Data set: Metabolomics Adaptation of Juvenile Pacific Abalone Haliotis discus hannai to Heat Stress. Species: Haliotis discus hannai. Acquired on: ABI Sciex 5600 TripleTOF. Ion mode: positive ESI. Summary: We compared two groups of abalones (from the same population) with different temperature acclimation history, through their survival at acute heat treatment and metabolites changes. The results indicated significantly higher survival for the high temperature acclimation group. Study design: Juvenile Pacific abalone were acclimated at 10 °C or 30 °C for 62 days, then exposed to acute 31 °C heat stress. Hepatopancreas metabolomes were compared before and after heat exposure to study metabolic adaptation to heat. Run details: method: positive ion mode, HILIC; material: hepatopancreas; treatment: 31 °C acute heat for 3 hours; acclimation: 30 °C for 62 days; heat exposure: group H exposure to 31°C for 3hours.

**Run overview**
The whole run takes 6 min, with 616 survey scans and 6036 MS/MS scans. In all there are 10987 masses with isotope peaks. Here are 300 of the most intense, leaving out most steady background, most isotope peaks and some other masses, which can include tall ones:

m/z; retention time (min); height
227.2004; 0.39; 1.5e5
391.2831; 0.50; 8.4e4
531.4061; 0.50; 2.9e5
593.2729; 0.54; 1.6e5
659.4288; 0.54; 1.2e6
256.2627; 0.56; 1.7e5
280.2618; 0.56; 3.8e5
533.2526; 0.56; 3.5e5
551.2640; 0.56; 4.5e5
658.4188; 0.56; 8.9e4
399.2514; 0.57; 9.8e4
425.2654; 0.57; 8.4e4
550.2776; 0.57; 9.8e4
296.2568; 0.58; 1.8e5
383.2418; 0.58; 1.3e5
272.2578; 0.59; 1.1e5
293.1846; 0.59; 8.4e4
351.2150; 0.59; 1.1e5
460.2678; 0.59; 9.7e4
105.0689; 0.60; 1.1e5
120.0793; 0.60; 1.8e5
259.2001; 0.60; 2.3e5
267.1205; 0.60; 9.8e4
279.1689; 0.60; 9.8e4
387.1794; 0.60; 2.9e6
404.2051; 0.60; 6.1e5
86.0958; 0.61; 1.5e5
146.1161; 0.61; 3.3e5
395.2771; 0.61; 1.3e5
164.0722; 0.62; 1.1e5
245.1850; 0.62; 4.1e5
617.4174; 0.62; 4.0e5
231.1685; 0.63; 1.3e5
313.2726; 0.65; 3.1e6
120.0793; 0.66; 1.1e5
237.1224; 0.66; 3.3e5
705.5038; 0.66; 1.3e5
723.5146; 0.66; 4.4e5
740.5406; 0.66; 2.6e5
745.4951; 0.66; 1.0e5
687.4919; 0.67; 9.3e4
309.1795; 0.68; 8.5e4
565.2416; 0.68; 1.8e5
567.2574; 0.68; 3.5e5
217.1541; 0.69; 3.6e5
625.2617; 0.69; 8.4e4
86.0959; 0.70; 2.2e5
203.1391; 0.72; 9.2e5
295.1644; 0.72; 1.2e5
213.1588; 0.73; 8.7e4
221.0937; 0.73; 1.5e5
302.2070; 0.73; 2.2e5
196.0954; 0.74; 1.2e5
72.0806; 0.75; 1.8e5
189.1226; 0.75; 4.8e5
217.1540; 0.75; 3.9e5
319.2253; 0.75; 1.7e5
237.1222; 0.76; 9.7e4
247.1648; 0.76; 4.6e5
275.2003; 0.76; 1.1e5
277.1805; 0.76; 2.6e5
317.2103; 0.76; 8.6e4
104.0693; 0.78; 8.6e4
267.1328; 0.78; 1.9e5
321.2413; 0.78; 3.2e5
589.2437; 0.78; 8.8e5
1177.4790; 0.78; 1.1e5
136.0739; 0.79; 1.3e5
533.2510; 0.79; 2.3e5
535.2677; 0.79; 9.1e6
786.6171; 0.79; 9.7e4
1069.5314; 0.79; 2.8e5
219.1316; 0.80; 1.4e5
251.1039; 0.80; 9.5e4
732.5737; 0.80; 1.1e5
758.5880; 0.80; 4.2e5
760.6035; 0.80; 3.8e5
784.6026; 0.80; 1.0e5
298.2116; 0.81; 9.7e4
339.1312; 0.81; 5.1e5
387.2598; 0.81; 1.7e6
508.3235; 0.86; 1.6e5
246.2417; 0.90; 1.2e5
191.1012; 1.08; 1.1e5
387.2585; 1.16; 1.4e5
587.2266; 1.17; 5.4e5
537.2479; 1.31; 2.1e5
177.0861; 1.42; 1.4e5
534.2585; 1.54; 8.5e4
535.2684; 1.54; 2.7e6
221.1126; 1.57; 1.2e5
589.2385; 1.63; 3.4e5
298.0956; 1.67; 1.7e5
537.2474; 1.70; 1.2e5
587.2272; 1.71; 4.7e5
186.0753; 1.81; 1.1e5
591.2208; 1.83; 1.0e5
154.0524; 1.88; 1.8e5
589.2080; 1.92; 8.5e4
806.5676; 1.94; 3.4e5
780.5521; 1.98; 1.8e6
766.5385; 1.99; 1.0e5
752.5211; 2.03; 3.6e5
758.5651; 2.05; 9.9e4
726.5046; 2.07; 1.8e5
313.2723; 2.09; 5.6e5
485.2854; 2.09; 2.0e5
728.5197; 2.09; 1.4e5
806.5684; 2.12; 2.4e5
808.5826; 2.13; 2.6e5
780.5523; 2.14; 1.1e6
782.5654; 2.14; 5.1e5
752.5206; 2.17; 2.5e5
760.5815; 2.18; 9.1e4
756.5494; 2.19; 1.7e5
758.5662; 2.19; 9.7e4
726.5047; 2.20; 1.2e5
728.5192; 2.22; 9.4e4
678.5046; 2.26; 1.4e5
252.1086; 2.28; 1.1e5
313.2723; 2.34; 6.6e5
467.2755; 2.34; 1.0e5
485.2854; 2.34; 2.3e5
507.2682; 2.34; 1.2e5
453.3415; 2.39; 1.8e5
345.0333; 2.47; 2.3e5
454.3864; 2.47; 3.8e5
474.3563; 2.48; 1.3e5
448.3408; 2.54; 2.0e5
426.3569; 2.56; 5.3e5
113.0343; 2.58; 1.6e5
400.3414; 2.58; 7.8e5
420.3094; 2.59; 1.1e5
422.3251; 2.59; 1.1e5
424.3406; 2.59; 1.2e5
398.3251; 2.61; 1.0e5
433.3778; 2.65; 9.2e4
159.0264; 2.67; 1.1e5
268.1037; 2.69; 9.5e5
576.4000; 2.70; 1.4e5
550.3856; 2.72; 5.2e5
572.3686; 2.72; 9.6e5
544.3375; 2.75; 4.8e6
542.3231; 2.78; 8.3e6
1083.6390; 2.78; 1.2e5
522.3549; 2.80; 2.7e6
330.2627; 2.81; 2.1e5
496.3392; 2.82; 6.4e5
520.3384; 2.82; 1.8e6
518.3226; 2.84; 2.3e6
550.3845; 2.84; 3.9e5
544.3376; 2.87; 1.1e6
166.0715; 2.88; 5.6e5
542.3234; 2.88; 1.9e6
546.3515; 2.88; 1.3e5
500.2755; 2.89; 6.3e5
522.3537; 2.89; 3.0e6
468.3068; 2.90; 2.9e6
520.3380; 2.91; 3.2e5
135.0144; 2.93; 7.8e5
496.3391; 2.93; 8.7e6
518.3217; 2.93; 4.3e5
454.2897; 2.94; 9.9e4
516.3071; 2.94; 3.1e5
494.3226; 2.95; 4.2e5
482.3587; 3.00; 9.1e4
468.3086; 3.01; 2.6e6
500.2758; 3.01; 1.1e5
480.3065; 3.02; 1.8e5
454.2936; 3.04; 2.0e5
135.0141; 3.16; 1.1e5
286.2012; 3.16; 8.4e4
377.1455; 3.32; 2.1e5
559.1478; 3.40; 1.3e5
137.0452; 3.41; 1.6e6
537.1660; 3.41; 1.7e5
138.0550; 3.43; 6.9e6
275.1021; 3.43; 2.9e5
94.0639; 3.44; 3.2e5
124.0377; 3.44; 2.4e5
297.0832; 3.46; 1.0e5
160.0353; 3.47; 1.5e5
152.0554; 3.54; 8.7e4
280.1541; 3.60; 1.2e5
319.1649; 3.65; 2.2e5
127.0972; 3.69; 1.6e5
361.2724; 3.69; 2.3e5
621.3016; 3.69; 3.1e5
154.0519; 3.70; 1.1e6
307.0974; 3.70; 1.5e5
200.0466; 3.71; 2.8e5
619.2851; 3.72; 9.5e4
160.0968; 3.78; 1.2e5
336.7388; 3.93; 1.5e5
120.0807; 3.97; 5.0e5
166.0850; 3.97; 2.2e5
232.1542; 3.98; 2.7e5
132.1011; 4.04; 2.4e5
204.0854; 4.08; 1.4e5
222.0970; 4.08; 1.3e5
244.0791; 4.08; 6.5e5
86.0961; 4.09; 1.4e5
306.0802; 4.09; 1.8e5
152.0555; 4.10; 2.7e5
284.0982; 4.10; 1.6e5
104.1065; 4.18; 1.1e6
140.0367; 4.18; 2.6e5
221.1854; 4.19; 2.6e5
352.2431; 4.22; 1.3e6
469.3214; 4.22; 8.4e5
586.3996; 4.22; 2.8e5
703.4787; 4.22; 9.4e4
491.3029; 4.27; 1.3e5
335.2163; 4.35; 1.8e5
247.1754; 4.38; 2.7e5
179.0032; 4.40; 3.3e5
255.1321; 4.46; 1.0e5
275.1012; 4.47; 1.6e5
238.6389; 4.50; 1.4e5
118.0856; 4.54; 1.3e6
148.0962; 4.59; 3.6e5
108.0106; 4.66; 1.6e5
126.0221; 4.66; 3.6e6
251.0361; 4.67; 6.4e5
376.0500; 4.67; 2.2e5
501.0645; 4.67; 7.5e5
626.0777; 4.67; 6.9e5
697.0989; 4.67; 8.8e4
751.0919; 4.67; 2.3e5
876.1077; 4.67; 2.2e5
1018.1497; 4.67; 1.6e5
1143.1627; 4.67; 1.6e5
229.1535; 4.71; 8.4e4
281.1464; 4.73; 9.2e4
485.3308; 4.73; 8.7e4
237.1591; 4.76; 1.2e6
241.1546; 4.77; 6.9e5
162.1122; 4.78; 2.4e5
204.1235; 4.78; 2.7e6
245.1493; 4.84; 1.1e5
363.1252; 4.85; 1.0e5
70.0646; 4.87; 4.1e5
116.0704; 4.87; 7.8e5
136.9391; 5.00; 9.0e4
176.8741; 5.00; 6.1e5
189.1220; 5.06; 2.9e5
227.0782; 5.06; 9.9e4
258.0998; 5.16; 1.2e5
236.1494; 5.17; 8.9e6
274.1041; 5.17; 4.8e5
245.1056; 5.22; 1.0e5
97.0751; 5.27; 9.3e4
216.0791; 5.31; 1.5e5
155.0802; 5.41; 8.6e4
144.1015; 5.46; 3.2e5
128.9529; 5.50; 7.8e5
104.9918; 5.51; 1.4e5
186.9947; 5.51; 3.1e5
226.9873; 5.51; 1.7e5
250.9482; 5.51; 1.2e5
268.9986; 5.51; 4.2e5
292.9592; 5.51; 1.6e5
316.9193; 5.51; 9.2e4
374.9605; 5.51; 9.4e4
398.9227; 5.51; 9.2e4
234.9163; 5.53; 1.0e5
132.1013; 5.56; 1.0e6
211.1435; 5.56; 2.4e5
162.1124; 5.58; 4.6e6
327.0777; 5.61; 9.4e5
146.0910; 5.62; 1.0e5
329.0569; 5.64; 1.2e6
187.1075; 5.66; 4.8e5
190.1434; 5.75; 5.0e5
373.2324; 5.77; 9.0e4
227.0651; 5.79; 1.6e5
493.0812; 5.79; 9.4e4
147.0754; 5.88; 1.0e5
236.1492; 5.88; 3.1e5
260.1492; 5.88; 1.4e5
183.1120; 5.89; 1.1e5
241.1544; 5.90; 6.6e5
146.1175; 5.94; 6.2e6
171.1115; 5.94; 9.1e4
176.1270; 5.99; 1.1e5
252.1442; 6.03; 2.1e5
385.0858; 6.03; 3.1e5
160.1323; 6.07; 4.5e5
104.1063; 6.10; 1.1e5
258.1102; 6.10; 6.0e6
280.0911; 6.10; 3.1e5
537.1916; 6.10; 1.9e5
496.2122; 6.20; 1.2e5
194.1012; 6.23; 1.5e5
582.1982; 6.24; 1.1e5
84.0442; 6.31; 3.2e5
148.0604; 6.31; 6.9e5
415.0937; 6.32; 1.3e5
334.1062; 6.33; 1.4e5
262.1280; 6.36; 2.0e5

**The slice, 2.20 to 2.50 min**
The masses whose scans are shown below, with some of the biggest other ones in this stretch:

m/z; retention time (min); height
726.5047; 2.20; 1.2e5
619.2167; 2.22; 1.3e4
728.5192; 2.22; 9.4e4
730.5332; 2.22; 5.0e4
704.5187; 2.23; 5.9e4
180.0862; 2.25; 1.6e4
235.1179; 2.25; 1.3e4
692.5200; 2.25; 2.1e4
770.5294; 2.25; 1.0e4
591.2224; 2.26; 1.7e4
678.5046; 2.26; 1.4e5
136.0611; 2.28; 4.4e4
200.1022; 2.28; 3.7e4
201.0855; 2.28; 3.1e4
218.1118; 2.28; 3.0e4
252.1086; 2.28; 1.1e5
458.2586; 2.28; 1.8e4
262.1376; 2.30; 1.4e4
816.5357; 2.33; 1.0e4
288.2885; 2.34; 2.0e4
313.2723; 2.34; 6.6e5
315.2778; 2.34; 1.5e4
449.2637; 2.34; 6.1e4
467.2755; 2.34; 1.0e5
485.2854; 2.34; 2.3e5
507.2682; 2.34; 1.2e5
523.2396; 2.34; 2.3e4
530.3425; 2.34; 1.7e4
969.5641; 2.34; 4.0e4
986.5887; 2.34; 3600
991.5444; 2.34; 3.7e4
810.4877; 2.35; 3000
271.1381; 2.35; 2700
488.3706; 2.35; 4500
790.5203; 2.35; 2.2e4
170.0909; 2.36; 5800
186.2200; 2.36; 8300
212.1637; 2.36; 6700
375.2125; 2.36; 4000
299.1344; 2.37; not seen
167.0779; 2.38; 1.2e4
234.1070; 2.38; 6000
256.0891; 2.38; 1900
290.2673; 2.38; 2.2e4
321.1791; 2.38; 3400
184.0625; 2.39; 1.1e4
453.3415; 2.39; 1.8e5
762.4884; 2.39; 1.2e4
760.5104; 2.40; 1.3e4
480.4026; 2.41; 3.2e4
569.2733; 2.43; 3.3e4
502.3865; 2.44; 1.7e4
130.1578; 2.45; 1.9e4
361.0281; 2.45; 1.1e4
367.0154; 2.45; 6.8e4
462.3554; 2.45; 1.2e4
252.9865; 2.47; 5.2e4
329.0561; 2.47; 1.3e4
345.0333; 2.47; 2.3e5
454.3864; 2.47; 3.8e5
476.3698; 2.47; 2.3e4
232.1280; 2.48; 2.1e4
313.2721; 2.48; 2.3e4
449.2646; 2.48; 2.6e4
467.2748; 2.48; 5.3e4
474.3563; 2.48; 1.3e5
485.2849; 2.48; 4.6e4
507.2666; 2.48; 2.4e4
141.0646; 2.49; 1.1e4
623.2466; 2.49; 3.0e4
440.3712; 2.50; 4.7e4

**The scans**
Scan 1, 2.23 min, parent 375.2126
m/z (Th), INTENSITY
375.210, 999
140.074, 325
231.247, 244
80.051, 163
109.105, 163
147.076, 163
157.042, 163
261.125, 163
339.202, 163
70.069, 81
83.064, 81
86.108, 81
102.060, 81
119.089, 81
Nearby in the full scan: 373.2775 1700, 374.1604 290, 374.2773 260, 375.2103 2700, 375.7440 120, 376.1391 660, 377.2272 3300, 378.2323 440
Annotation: By mass alone: 147.076 C5H11N2O3+, 80.051 C5H6N+.

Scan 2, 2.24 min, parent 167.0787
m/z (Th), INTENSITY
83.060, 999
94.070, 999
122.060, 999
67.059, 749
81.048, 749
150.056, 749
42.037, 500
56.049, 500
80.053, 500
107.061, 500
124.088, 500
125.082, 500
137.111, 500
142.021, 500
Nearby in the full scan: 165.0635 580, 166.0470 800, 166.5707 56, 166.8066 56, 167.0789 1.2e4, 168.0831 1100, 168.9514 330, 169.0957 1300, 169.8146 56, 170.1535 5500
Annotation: Ion formula C6H12N2NaO2+; adduct and structure open. This ion alone may not settle the call. Some main peaks are unassigned, so the spectrum may be mixed.

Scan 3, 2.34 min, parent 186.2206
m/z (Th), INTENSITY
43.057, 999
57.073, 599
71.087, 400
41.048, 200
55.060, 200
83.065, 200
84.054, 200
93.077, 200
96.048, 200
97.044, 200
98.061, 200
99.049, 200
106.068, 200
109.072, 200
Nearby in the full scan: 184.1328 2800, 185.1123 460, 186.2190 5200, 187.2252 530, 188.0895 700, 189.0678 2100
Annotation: Tentative composition C12H28N+. Some main peaks are unassigned, so the spectrum may be mixed.

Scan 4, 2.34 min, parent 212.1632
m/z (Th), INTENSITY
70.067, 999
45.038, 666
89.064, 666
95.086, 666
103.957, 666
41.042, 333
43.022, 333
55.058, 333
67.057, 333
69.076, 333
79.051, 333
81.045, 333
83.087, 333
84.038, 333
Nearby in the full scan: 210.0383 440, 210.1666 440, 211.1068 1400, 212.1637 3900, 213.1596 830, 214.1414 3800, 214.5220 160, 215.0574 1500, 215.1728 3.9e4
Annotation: Tentative composition C12H22NO2+. Some main peaks are unassigned, so the spectrum may be mixed.

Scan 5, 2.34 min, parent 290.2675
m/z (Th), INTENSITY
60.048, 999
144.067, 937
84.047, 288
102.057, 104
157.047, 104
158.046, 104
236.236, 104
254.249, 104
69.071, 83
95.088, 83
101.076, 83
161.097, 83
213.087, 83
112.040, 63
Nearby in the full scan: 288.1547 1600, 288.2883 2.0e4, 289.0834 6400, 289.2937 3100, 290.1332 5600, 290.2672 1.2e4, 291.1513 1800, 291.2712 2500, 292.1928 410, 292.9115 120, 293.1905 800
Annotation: Mass differences fit 2 H2O to 254.249. By mass alone: 69.071 C5H9+.

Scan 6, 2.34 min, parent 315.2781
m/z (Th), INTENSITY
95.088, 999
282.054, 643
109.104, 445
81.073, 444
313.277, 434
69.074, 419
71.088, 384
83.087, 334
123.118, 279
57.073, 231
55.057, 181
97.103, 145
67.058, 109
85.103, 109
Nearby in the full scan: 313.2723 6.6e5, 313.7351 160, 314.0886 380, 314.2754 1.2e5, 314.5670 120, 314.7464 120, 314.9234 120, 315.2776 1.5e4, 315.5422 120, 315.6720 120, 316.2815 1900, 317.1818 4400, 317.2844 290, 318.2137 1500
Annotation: By mass alone: 97.103 C7H13+, 95.088 C7H11+, 85.103 C6H13+, 83.087 C6H11+.

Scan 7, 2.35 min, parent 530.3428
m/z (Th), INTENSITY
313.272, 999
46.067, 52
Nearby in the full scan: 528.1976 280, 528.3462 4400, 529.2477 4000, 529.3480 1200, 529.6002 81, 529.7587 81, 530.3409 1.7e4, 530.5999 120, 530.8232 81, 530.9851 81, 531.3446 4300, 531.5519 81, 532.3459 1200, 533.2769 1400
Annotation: Tentative composition C29H49NNaO6+. This ion alone may not settle the call.

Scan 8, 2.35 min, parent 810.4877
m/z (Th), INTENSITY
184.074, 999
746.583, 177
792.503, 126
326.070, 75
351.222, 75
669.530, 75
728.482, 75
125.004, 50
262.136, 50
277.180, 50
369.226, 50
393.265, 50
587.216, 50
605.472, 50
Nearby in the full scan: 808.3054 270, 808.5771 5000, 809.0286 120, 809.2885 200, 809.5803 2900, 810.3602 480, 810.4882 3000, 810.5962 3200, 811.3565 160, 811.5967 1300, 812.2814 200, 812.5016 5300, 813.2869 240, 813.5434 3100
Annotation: Tentative composition C41H74NNaO11P+. This ion alone may not settle the call. The spectrum may be mixed.

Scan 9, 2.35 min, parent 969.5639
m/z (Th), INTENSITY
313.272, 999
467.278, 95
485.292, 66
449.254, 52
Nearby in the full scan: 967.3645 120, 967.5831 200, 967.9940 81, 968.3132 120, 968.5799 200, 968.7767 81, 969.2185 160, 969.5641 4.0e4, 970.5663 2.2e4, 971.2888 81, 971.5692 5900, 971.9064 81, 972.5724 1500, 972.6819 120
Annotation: Ion formula C44H91O18P2+; adduct and structure open. This ion alone may not settle the call.

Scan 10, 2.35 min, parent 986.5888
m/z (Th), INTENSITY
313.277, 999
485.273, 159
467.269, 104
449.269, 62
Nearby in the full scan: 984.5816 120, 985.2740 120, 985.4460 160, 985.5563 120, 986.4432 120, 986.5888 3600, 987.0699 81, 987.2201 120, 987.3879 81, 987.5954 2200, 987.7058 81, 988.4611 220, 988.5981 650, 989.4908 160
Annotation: Elutes with scan 9, and together they fit one molecule, C44H90O18P2, as [M+H]+ there and [M+NH4]+ here. Without that clue: Tentatively the lipid LPG 16:0 (C22H45O9P, [2M+NH4]+). This ion alone may not settle the call.
Peak formulas, by exact mass: m/z 313.277 C19H37O3+

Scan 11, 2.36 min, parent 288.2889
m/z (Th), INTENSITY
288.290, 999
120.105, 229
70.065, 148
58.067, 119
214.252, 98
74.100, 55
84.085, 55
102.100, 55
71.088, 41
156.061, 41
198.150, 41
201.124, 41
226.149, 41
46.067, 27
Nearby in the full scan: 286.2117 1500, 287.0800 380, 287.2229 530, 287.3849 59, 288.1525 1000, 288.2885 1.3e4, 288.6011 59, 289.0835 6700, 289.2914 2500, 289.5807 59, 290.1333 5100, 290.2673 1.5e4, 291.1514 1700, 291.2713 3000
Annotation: By mass alone: 70.065 C4H8N+, 58.067 C3H8N+.

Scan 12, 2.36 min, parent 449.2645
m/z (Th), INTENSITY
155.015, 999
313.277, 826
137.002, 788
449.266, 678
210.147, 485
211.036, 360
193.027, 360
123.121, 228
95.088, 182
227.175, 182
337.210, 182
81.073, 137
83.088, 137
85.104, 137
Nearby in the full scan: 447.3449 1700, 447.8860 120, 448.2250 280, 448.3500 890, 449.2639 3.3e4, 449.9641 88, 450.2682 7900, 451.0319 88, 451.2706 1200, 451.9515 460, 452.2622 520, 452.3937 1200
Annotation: Appears at about the same time as scan 10, and the two masses fit one molecule, C22H45O9P, as [2M+NH4]+ there and [M+H-2H2O]+ here. From this scan alone: No confident match or formula.

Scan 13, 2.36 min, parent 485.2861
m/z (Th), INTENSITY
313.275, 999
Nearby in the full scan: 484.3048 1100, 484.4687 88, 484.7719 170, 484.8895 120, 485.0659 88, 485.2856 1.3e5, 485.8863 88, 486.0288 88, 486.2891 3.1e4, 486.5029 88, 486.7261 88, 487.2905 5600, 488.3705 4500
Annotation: Appears at about the same time as scan 10, and the two masses fit one molecule, C22H45O9P, as [2M+NH4]+ there and [M+H]+ here. Tentatively the lipid LPG 16:0 (C22H45O9P, [M+H]+).
Peak formulas, by exact mass: m/z 313.275 C19H37O3+

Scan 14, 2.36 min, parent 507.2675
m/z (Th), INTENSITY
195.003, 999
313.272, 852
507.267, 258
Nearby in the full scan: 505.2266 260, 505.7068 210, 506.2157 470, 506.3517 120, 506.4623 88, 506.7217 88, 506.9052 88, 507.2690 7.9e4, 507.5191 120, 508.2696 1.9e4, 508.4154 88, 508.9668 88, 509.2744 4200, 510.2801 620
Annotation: [M+Na]+ of LPG 16:0, C22H45O9P.
Peak formulas, by exact mass: m/z 195.003 C3H9NaO6P+

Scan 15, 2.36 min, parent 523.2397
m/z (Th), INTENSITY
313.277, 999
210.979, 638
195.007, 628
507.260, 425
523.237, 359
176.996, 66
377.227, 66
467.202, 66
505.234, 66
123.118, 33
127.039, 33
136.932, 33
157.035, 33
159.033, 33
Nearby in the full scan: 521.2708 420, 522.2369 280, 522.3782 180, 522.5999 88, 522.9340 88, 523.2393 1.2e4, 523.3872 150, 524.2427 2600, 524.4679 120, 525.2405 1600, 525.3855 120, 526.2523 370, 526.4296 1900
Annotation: Appears at about the same time as scan 14, and together they fit one molecule, C22H45O9P, as [M+Na]+ there and [M+K]+ here. Tentatively the lipid LPG 16:0 (C22H45O9P, [M+K]+). This ion alone may not settle the call.
Peak formulas, by exact mass: m/z 313.277 C19H37O3+ | m/z 377.227 C17H39KO4P+ | m/z 505.234 C22H43KO8P+ loss of H2O

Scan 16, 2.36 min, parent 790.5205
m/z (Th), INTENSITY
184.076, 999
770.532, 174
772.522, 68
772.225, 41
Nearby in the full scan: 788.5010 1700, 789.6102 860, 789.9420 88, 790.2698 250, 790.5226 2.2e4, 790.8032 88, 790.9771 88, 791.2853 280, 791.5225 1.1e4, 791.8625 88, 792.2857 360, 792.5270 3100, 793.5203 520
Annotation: Tentative composition C41H77NO11P+.
Peak formulas, by exact mass: m/z 772.522 C41H75NO10P+ loss of H2O
Chance of each structure for C41H76NO11P [M+H]+: CCCCCCCCCCCCCCC(=O)OCC(COP(=O)([O-])OCC[N+](C)(C)C)OC(=O)CC=CCC1C(O)CC(O)C1C=CC(O)CCCCC: 0.11 | CCCCCCCCCCCCCCC(=O)OC(COC(=O)CC=CCC1C(O)CC(O)C1C=CC(O)CCCCC)COP(=O)([O-])OCC[N+](C)(C)C: 0.03 | none of these: 0.86

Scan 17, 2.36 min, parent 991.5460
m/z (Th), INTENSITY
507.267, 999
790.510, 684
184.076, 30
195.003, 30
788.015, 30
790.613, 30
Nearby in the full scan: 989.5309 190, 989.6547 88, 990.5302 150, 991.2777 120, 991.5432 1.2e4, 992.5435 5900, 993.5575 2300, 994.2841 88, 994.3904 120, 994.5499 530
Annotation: Comes out with scan 14, and the two masses fit one molecule, C22H45O9P, as [M+Na]+ there and [2M+Na]+ here. Probably LPG 16:0, C22H45O9P, as [2M+Na]+. This ion alone may not settle the call.

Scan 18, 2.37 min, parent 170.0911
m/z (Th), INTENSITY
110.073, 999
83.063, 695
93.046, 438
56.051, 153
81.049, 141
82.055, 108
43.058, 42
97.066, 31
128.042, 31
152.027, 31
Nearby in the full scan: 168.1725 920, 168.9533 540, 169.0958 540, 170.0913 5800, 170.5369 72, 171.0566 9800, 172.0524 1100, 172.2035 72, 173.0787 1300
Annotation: [M+H]+, C7H11N3O2, COC(=O)C(N)Cc1cnc[nH]1, Histidine methyl ester [level 2]. Compound class: Carboxylic acids and derivatives.
Peak formulas, by exact mass: m/z 56.051 C3H6N+ | m/z 93.046 C5H5N2+ loss of C2H7NO2

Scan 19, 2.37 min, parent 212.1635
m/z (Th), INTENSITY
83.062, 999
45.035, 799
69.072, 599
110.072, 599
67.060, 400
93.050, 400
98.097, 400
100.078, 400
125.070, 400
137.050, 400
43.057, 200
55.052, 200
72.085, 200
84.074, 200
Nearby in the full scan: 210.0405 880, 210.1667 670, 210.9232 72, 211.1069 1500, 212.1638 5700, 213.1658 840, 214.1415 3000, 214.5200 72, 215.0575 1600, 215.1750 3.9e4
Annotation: By mass alone: 98.097 C6H12N+.

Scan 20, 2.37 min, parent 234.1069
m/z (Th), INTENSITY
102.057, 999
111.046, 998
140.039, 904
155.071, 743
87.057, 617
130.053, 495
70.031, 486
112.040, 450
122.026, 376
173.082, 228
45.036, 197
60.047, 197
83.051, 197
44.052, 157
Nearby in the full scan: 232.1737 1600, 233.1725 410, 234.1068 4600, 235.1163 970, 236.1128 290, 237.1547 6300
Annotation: Unassigned.

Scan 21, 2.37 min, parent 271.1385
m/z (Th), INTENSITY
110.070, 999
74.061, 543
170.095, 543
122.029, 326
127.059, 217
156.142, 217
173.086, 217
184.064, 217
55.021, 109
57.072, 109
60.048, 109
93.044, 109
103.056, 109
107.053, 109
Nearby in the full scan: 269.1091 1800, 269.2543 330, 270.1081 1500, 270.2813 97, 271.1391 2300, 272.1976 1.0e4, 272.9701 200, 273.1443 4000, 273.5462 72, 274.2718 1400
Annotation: By mass alone: 74.061 C3H8NO+.

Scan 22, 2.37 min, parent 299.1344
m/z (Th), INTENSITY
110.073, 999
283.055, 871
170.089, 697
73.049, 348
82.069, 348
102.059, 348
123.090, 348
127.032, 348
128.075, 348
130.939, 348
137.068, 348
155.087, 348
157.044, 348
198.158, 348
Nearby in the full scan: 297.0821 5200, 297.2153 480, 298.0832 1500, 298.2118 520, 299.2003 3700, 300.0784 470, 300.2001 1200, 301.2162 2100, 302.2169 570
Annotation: Not annotated.

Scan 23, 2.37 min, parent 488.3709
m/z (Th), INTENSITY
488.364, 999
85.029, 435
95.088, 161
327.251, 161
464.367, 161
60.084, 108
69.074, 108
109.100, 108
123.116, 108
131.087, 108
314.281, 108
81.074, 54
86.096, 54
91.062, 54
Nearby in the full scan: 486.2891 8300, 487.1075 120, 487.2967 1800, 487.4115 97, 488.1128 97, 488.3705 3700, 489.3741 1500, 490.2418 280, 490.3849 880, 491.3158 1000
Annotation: By mass alone: 131.087 C10H11+, 86.096 C5H12N+.

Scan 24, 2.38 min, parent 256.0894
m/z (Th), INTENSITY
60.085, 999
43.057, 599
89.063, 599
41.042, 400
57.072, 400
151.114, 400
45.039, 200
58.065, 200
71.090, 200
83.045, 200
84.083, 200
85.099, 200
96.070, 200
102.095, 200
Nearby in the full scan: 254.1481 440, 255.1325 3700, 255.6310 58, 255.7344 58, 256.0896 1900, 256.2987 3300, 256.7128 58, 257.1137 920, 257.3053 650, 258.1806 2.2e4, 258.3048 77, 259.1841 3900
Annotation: Tentative composition C8H15N3NaO5+. This spectrum alone may not be enough to confirm it. The spectrum may be mixed.

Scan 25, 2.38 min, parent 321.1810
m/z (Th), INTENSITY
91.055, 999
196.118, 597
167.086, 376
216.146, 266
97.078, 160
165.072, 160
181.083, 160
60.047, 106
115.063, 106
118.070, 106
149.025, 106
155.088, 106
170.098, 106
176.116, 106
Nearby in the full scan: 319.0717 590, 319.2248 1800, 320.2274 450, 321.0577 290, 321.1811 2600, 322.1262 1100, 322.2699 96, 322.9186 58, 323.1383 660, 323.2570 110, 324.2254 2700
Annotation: Tentative composition C18H21N6+.
Peak formulas, by exact mass: m/z 91.055 C7H7+ | m/z 97.078 C5H9N2+ | m/z 155.088 C12H11+ | m/z 165.072 C13H9+ | m/z 167.086 C13H11+ | m/z 170.098 C12H12N+
Chance of each structure for C18H21N6 [M]+: CN(Cc1ccccc1)c1ccc(N=Nc2n(C)nc[n+]2C)cc1: 0.33 | none of these: 0.67

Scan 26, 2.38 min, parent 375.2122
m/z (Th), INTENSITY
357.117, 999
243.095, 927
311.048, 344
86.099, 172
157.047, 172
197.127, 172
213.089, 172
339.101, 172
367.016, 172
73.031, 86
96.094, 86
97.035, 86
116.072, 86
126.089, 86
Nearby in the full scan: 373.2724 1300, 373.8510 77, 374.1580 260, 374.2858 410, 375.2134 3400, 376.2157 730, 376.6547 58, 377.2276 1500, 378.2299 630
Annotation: By mass alone: 116.072 C5H10NO2+, 86.099 C5H12N+.

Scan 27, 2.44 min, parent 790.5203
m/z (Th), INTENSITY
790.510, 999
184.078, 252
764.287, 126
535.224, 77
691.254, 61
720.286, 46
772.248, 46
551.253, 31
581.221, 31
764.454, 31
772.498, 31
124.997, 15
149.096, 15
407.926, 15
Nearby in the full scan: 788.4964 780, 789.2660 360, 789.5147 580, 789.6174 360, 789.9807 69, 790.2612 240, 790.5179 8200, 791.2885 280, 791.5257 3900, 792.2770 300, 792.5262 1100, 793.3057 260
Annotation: Tentative composition C41H77NO11P+.

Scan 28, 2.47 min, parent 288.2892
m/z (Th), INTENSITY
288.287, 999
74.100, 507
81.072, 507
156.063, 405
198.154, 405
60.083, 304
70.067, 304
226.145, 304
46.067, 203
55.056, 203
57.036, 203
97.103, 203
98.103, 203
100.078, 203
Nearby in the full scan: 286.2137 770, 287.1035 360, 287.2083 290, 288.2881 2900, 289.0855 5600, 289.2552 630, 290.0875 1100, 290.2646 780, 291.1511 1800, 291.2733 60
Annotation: By mass alone: 81.072 C6H9+, 70.067 C4H8N+.

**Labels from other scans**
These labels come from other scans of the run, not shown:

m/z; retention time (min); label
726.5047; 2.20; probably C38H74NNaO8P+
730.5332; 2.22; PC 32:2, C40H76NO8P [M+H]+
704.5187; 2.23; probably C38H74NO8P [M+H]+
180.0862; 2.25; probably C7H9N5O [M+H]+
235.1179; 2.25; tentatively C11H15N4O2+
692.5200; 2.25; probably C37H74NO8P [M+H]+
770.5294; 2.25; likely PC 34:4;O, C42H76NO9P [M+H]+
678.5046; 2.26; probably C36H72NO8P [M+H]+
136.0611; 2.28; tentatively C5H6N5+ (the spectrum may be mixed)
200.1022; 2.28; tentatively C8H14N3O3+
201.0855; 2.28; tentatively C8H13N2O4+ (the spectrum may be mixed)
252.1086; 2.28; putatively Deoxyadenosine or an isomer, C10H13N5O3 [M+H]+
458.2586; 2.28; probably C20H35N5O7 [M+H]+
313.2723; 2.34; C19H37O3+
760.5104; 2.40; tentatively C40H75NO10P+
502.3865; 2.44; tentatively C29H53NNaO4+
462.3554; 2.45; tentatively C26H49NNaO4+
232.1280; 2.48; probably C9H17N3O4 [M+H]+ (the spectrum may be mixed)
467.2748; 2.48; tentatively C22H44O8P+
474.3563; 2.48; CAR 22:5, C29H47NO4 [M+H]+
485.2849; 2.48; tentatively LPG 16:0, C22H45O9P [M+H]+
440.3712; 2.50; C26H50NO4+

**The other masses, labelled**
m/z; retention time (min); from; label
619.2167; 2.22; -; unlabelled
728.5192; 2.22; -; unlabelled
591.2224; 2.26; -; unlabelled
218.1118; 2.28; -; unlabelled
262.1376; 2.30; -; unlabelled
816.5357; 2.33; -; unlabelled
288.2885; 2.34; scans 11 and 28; unlabelled
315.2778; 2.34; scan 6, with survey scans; probably an isotope peak of 313.2723
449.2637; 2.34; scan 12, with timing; probably [M+H-2H2O]+ of the molecule that gives 986.5887 (tentatively LPG 16:0)
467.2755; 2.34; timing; probably [M+H-H2O]+ of the molecule that gives 986.5887 (tentatively LPG 16:0)
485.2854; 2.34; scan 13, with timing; probably [M+H]+ of the molecule that gives 507.2682 (LPG 16:0)
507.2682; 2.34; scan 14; LPG 16:0, C22H45O9P [M+Na]+
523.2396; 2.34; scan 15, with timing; probably [M+K]+ of the molecule that gives 507.2682 (LPG 16:0)
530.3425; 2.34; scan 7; tentatively C29H49NNaO6+
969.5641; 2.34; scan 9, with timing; probably [2M+H]+ of the molecule that gives 986.5887 (tentatively LPG 16:0)
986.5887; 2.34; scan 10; tentatively LPG 16:0, C22H45O9P [2M+NH4]+
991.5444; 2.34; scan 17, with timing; probably [2M+Na]+ of the molecule that gives 507.2682 (LPG 16:0)
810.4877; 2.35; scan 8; tentatively C41H74NNaO11P+ (the spectrum may be mixed)
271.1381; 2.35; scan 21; unlabelled
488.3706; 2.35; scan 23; unlabelled
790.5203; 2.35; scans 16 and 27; tentatively C41H77NO11P+
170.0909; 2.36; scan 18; putatively Histidine methyl ester, C7H11N3O2 [M+H]+
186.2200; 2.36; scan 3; tentatively C12H28N+ (the spectrum may be mixed)
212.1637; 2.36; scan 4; tentatively C12H22NO2+ (the spectrum may be mixed)
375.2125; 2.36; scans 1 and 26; unlabelled
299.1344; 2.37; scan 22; unlabelled
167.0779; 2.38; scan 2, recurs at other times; probably C6H12N2NaO2+ (the spectrum may be mixed) (perhaps background, or a peak's tail)
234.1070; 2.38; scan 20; unlabelled
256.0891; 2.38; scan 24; tentatively C8H15N3NaO5+ (the spectrum may be mixed)
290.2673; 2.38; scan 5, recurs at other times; unlabelled (perhaps background, or a peak's tail)
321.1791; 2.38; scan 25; tentatively C18H21N6+
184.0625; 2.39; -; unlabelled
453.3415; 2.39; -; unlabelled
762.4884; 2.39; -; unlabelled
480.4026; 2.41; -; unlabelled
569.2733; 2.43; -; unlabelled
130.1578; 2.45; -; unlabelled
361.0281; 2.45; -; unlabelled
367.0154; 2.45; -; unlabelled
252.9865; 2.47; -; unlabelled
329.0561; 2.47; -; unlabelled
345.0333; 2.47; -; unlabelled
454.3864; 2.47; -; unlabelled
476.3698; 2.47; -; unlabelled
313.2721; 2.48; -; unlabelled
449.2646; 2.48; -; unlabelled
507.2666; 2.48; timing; probably [M+Na]+ of the molecule that gives 485.2849 (tentatively LPG 16:0)
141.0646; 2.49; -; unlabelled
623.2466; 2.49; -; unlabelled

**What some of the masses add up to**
- At 2.34 min, 4 masses probably come from one molecule, LPG 16:0 (C22H45O9P): 507.2682 [M+Na]+, 485.2854 [M+H]+, 523.2396 [M+K]+ and 991.5444 [2M+Na]+.
- At 2.34 min, 4 masses probably come from one molecule, tentatively LPG 16:0 (C22H45O9P): 986.5887 [2M+NH4]+, 467.2755 [M+H-H2O]+, 449.2637 [M+H-2H2O]+ and 969.5641 [2M+H]+.
- At 2.48 min, 2 masses probably come from one molecule, tentatively LPG 16:0 (C22H45O9P): 485.2849 [M+H]+ and 507.2666 [M+Na]+.